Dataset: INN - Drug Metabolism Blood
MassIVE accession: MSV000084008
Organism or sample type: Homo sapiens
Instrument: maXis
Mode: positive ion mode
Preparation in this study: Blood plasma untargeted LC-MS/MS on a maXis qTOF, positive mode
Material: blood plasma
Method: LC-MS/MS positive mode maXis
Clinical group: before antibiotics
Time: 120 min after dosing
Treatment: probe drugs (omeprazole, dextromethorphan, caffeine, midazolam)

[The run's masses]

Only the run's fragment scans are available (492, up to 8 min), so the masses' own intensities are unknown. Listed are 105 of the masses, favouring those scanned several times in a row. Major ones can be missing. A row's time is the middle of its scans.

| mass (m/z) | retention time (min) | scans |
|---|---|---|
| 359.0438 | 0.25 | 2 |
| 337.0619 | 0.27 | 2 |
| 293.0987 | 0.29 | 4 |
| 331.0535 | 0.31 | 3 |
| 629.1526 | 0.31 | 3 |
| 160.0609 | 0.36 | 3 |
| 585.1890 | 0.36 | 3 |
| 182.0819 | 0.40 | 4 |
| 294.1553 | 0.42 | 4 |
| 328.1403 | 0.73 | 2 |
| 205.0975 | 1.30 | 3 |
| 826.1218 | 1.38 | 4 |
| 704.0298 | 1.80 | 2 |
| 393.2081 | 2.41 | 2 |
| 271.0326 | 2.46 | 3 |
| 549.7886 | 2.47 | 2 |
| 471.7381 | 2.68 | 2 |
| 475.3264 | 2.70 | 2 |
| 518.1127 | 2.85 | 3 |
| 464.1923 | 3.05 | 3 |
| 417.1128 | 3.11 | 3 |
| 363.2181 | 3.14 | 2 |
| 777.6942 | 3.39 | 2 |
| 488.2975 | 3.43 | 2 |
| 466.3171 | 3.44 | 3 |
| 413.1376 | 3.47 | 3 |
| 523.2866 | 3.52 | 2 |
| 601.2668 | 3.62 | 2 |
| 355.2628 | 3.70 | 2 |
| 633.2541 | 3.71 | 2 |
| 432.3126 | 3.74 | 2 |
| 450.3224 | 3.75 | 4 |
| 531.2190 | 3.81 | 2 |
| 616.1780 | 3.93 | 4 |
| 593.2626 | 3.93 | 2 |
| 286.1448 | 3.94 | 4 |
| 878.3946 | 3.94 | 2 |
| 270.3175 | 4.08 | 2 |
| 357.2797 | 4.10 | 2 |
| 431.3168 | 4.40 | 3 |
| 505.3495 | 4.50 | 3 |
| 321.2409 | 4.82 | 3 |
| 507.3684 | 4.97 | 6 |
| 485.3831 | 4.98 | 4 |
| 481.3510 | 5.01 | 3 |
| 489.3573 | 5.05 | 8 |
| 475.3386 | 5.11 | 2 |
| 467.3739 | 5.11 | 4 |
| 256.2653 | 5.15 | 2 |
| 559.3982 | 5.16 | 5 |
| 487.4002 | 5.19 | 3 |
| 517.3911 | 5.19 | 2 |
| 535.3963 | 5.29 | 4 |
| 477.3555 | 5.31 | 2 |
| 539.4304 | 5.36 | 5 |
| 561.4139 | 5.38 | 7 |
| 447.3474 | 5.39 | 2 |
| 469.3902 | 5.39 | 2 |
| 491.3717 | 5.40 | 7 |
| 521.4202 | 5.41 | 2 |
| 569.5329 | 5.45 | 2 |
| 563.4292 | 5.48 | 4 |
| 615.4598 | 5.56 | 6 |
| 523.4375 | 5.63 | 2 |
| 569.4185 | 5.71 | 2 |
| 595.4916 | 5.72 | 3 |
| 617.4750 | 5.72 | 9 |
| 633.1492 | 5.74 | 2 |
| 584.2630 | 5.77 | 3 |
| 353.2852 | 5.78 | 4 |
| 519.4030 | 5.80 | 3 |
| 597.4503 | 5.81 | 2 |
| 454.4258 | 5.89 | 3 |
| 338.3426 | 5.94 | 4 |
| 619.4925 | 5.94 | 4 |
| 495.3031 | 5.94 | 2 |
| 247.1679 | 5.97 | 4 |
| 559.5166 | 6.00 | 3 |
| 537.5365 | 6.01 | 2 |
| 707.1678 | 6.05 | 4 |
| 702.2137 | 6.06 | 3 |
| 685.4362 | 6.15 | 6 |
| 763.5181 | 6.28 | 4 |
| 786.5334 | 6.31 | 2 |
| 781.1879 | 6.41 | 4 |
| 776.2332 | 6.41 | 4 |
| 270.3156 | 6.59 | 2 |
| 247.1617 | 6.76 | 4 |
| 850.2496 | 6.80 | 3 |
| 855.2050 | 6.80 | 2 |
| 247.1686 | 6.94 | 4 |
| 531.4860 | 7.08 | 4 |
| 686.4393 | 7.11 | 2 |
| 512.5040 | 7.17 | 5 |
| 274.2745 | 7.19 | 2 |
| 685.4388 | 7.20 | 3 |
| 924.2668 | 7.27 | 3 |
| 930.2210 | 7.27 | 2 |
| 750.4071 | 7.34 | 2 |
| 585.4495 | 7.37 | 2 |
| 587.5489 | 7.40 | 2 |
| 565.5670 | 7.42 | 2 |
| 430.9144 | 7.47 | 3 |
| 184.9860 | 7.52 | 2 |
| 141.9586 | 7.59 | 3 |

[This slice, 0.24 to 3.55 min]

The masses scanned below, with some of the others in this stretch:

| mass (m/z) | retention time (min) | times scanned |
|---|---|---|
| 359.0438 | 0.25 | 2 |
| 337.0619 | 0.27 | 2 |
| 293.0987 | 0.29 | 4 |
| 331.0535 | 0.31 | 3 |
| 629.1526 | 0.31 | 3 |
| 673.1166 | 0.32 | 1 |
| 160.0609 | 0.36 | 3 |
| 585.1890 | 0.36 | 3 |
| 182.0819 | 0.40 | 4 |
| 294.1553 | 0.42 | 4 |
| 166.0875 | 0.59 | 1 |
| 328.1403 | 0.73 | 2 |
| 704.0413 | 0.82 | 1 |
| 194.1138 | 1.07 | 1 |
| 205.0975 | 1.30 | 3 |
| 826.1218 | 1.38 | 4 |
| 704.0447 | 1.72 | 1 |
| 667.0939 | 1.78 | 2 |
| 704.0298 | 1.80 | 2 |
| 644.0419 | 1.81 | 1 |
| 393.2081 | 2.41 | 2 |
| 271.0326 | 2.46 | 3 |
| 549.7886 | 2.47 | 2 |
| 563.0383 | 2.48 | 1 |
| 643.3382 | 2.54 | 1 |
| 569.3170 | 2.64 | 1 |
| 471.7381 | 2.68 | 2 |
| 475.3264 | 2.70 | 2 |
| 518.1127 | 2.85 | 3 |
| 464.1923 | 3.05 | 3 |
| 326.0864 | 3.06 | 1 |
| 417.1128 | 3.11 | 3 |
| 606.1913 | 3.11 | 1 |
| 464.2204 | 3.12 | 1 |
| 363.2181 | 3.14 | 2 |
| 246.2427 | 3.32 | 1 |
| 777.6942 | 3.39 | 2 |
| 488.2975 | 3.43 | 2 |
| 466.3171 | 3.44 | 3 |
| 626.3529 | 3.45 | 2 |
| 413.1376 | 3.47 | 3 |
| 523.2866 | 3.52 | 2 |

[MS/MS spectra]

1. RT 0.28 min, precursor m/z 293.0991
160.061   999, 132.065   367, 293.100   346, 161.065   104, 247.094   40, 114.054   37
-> [M+H]+ of EDTA (C10H16N2O8); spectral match. O=C(O)CN(CCN(CC(=O)O)CC(=O)O)CC(=O)O A positional isomer or stereoisomer could give the same spectrum.
Fragment ions:
m/z 114.054 C5H8NO2+
m/z 132.065 C5H10NO3+
m/z 160.061 C6H10NO4+
m/z 247.094 C9H15N2O6+ (loss of CH2O2)
m/z 293.100 precursor

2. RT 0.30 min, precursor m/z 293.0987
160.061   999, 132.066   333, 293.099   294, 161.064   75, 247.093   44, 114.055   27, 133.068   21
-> Putatively EDTA (C10H16N2O8, [M+H]+): O=C(O)CN(CCN(CC(=O)O)CC(=O)O)CC(=O)O.
Fragment ions:
m/z 114.055 C5H8NO2+
m/z 132.066 C5H10NO3+
m/z 160.061 C6H10NO4+
m/z 247.093 C9H15N2O6+ (loss of CH2O2)
m/z 293.099 precursor

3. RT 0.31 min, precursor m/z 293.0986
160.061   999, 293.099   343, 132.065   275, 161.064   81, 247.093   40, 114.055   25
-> Level 2: EDTA | C10H16N2O8 | [M+H]+ | O=C(O)CN(CCN(CC(=O)O)CC(=O)O)CC(=O)O Stereochemistry is not determined.
Fragment ions:
m/z 114.055 C5H8NO2+
m/z 132.065 C5H10NO3+
m/z 160.061 C6H10NO4+
m/z 247.093 C9H15N2O6+ (loss of CH2O2)
m/z 293.099 precursor

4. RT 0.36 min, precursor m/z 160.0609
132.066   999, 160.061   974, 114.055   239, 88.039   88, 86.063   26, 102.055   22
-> Ion formula C6H10NO4+; adduct and structure open. May be an in-source fragment. Estimated probability 0.96.
Fragment ions:
m/z 88.039 C3H6NO2+ (loss of C3H4O2)
m/z 114.055 C5H8NO2+ (loss of CH2O2)
m/z 132.066 C5H10NO3+ (loss of CO)
m/z 160.061 precursor

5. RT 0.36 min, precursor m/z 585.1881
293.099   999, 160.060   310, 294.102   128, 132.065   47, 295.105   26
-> Comes out with scan 1, and together they fit one molecule, C10H16N2O8, as [M+H]+ there and [2M+H]+ here. So this ion is probably C20H33N4O16+.
Fragment ions:
m/z 132.065 C5H10NO3+
m/z 160.060 C6H10NO4+

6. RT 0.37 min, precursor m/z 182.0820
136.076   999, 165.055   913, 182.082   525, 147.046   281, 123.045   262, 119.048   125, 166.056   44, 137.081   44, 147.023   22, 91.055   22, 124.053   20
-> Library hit: Tyrosine; C9H11NO3; [M+H]+; NC(Cc1ccc(O)cc1)C(=O)O. Isomers are not excluded.
Fragment ions:
m/z 119.048 C8H7O+ (loss of CH5NO2)
m/z 123.045 C7H7O2+ (loss of C2H5NO)
m/z 136.076 C8H10NO+ (loss of CH2O2)
m/z 165.055 C9H9O3+ (loss of NH3)
m/z 182.082 precursor

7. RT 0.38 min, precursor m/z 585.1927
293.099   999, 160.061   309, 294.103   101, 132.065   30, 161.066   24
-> Appears at about the same time as scan 1, and the two masses fit one molecule, C10H16N2O8, as [M+H]+ there and [2M+H]+ here. The ion is then C20H33N4O16+.
Fragment ions:
m/z 160.061 C6H10NO4+

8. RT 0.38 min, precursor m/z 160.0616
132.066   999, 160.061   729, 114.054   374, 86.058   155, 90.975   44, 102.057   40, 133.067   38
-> Ion formula C6H10NO4+; adduct and structure open. May be an in-source fragment. Estimated probability 0.96.
Fragment ions:
m/z 86.058 C4H8NO+ (loss of C2H2O3)
m/z 102.057 C4H8NO2+ (loss of C2H2O2)
m/z 114.054 C5H8NO2+ (loss of CH2O2)
m/z 132.066 C5H10NO3+ (loss of CO)
m/z 160.061 precursor

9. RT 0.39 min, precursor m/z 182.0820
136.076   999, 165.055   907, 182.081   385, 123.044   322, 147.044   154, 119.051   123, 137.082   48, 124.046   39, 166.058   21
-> [M+H]+ of Tyrosine (C9H11NO3); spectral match. NC(Cc1ccc(O)cc1)C(=O)O.
Fragment ions:
m/z 119.051 C8H7O+ (loss of CH5NO2)
m/z 123.044 C7H7O2+ (loss of C2H5NO)
m/z 136.076 C8H10NO+ (loss of CH2O2)
m/z 147.044 C9H7O2+ (loss of H2O + NH3)
m/z 165.055 C9H9O3+ (loss of NH3)
m/z 182.081 precursor

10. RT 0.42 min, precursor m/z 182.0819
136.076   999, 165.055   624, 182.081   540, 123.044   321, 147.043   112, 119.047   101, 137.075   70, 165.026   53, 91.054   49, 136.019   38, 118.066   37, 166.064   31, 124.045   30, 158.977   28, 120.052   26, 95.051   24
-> [M+H]+ of Tyrosine (C9H11NO3); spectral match. NC(Cc1ccc(O)cc1)C(=O)O.
Fragment ions:
m/z 91.054 C7H7+ (loss of C2H5NO3)
m/z 123.044 C7H7O2+ (loss of C2H5NO)
m/z 136.076 C8H10NO+ (loss of CH2O2)
m/z 147.043 C9H7O2+ (loss of H2O + NH3)
m/z 165.055 C9H9O3+ (loss of NH3)
m/z 182.081 precursor

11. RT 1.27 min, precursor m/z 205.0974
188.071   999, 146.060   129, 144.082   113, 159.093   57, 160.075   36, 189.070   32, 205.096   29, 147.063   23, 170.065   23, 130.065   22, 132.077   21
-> [M+H]+, C11H12N2O2, NC(Cc1c[nH]c2ccccc12)C(=O)O, Tryptophan [level 2] Alternative with the same formula: O=C(O)CNCc1c[nH]c2ccccc12.
Fragment ions:
m/z 144.082 C10H10N+ (loss of CH3NO2)
m/z 146.060 C9H8NO+ (loss of C2H5NO)
m/z 159.093 C10H11N2+ (loss of CH2O2)
m/z 188.071 C11H10NO2+ (loss of NH3)
m/z 205.096 precursor

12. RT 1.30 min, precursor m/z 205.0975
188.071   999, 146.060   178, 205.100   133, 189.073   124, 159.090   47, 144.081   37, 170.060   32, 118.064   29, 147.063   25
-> Neutral formula C11H12N2O2 ([M+H]+); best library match Tryptophan, SMILES NC(Cc1c[nH]c2ccccc12)C(=O)O. Ambiguous: O=C(O)CNCc1c[nH]c2ccccc12 fits too.
Fragment ions:
m/z 118.064 C8H8N+ (loss of C3H5NO2)
m/z 144.081 C10H10N+ (loss of CH3NO2)
m/z 146.060 C9H8NO+ (loss of C2H5NO)
m/z 159.090 C10H11N2+ (loss of CH2O2)
m/z 170.060 C11H8NO+ (loss of H2O + NH3)
m/z 188.071 C11H10NO2+ (loss of NH3)

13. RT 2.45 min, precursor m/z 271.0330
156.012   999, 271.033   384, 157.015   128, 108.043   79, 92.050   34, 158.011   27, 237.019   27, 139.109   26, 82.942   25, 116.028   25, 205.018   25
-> Level 2: sulfamethizole | C9H10N4O2S2 | [M+H]+ | Cc1nnc(NS(=O)(=O)c2ccc(N)cc2)s1 A positional isomer or stereoisomer could give the same spectrum.
Fragment ions:
m/z 92.050 C6H6N+
m/z 108.043 C6H6NO+
m/z 116.028 C3H6N3S+
m/z 156.012 C6H6NO2S+
m/z 158.011 C6H8NS2+
m/z 271.033 precursor

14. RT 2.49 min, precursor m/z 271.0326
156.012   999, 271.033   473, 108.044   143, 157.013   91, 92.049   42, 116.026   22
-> Neutral formula C9H10N4O2S2 ([M+H]+); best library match sulfamethizole, SMILES Cc1nnc(NS(=O)(=O)c2ccc(N)cc2)s1.
Fragment ions:
m/z 92.049 C6H6N+
m/z 108.044 C6H6NO+
m/z 156.012 C6H6NO2S+
m/z 271.033 precursor

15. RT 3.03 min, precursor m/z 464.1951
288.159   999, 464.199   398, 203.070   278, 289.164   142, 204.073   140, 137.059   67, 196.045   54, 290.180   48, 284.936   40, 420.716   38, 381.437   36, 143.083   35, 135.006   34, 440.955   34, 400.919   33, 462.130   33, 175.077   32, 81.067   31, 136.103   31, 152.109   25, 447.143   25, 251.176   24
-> C23H30NO9+; most likely C23H29NO9 as [M+H]+. No structure assigned. Estimated probability 0.93. Class: Organooxygen compounds.
Candidates for C23H29NO9 [M+H]+, with the chance of each:
COc1cc(C=CC=CC(=O)N2CCCCC2)ccc1OC1OC(C(=O)O)C(O)C(O)C1O (in silico), p=0.20
other, p=0.80
Fragment ions:
m/z 137.059 C8H9O2+
m/z 196.045 C5H10NO7+
m/z 203.070 C12H11O3+
m/z 288.159 C17H22NO3+

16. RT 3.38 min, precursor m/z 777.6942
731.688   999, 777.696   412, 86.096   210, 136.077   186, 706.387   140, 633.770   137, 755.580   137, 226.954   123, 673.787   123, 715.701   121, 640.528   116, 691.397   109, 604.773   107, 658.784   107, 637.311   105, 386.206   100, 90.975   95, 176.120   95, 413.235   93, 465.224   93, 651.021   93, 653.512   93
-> Neutral losses: CH2O2 to 731.688. Fragments with one fitting formula: 86.096 C5H12N+. Possible markers: 86.096 (leucine or isoleucine immonium). No formula scored well. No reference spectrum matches.

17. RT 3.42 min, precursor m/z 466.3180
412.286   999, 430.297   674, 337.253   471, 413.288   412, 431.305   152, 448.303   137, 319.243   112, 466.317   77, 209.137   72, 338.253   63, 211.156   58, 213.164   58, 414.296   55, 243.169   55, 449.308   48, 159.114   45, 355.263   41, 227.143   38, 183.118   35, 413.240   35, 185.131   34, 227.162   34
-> [M+H]+ of C26H43NO6. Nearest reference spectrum glycocholic acid, C(C)(CCC(=O)NCC(=O)O)C1CCC2C3C(O)CC4CC(O)CCC4(C)C3CC(O)C12C; the fit is partial, so an isomer is as likely.
Fragment ions:
m/z 183.118 C14H15+
m/z 185.131 C14H17+
m/z 209.137 C9H21O5+
m/z 213.164 C16H21+
m/z 227.143 C16H19O+
m/z 319.243 C24H31+
m/z 337.253 C24H33O+
m/z 338.253 C16H36NO6+
m/z 412.286 C26H38NO3+ (loss of 3 H2O)
m/z 430.297 C26H40NO4+ (loss of 2 H2O)
m/z 448.303 C26H42NO5+ (loss of H2O)
m/z 466.317 precursor

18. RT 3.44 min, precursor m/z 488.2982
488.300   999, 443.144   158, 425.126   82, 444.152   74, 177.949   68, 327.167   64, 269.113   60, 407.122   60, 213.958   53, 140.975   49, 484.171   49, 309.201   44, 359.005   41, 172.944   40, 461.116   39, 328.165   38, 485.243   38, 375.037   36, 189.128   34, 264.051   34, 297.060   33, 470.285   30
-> Elutes with scan 17, and the two masses fit one molecule, C26H43NO6, as [M+H]+ there and [M+Na]+ here. So this ion is probably C26H43NNaO6+.

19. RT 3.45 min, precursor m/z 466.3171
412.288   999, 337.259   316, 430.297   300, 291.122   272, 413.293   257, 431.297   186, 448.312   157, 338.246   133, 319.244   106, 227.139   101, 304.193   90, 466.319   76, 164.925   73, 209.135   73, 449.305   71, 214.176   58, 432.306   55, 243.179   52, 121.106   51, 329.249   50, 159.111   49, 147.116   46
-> C26H43NO6, [M+H]+: glycocholic acid or an isomer (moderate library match). CC(CCC(=O)NCC(=O)O)C1CCC2C3C(O)CC4CC(O)CCC4(C)C3CC(O)C12C.
Fragment ions:
m/z 209.135 C16H17+
m/z 412.288 C26H38NO3+ (loss of 3 H2O)
m/z 430.297 C26H40NO4+ (loss of 2 H2O)
m/z 466.319 precursor

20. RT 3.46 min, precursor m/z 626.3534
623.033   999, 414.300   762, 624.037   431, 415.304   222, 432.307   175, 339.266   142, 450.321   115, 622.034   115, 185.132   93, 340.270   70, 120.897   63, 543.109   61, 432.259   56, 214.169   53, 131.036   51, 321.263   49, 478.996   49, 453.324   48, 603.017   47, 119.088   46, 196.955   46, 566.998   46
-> C32H52NO11+; most likely C32H51NO11 as [M+H]+. No structure assigned. Much of the strong signal is not assigned to this ion.

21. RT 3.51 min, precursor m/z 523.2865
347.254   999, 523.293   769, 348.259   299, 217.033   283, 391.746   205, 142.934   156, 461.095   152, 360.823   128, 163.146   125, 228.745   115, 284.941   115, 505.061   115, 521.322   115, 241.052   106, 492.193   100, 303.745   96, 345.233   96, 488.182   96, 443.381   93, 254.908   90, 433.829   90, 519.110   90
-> Tentative composition C26H44NaO9+. This scan alone may not settle the call. Estimated probability 0.79.
Fragment ions:
m/z 241.052 C14H9O4+
m/z 347.254 C20H36NaO3+
m/z 523.293 precursor

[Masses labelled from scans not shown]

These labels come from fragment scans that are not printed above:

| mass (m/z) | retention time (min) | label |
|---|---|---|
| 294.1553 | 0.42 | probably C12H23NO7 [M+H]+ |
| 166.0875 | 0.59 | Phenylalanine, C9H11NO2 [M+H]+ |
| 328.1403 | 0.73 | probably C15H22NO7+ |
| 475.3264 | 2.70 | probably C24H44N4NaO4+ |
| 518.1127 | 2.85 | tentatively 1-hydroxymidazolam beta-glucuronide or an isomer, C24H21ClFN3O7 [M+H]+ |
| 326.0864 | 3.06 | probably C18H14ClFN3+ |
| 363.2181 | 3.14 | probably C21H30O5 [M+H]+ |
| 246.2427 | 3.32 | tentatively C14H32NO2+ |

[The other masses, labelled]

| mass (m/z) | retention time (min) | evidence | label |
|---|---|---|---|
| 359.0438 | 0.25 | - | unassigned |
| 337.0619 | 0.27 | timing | probably [M+2Na-H]+ of the molecule that gives 293.0987 (putatively EDTA), usually a lab contaminant |
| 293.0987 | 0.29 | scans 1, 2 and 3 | putatively EDTA, C10H16N2O8 [M+H]+, usually a lab contaminant |
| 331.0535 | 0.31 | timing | probably [M+K]+ of the molecule that gives 293.0987 (putatively EDTA), usually a lab contaminant |
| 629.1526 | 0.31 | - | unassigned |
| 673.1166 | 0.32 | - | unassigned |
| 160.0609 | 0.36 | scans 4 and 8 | C6H10NO4+ |
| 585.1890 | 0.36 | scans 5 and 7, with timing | probably [2M+H]+ of the molecule that gives 293.0987 (putatively EDTA), usually a lab contaminant |
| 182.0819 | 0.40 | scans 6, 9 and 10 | putatively Tyrosine, C9H11NO3 [M+H]+ |
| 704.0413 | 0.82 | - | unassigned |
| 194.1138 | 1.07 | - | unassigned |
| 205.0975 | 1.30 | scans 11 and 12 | putatively Tryptophan or an isomer, C11H12N2O2 [M+H]+ |
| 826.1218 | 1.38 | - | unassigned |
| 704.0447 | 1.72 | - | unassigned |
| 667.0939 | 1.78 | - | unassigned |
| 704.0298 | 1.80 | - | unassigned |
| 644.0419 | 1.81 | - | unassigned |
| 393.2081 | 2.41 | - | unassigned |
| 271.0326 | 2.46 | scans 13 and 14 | putatively sulfamethizole, C9H10N4O2S2 [M+H]+, often an added standard |
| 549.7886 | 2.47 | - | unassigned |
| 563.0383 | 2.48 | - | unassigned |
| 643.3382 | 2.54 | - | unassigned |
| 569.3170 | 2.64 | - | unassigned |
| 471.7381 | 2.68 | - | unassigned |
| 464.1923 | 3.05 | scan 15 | probably C23H29NO9 [M+H]+ |
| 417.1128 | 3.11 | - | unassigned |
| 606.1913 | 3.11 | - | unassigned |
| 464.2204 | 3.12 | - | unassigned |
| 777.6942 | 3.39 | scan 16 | unassigned |
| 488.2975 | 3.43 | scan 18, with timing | probably [M+Na]+ of the molecule that gives 466.3171 (tentatively glycocholic acid or an isomer) |
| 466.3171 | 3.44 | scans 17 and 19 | tentatively glycocholic acid or an isomer, C26H43NO6 [M+H]+ |
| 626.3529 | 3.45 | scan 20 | probably C32H51NO11 [M+H]+ (the spectrum may be mixed) |
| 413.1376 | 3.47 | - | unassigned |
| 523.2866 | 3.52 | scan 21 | tentatively C26H44NaO9+ |

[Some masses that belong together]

- At 0.29 min, 4 masses probably come from one molecule, putatively EDTA (C10H16N2O8), usually a lab contaminant: 293.0987 [M+H]+, 331.0535 [M+K]+, 337.0619 [M+2Na-H]+ and 585.1890 [2M+H]+.
- At 3.44 min, 2 masses probably come from one molecule, tentatively glycocholic acid or an isomer (C26H43NO6): 466.3171 [M+H]+ and 488.2975 [M+Na]+.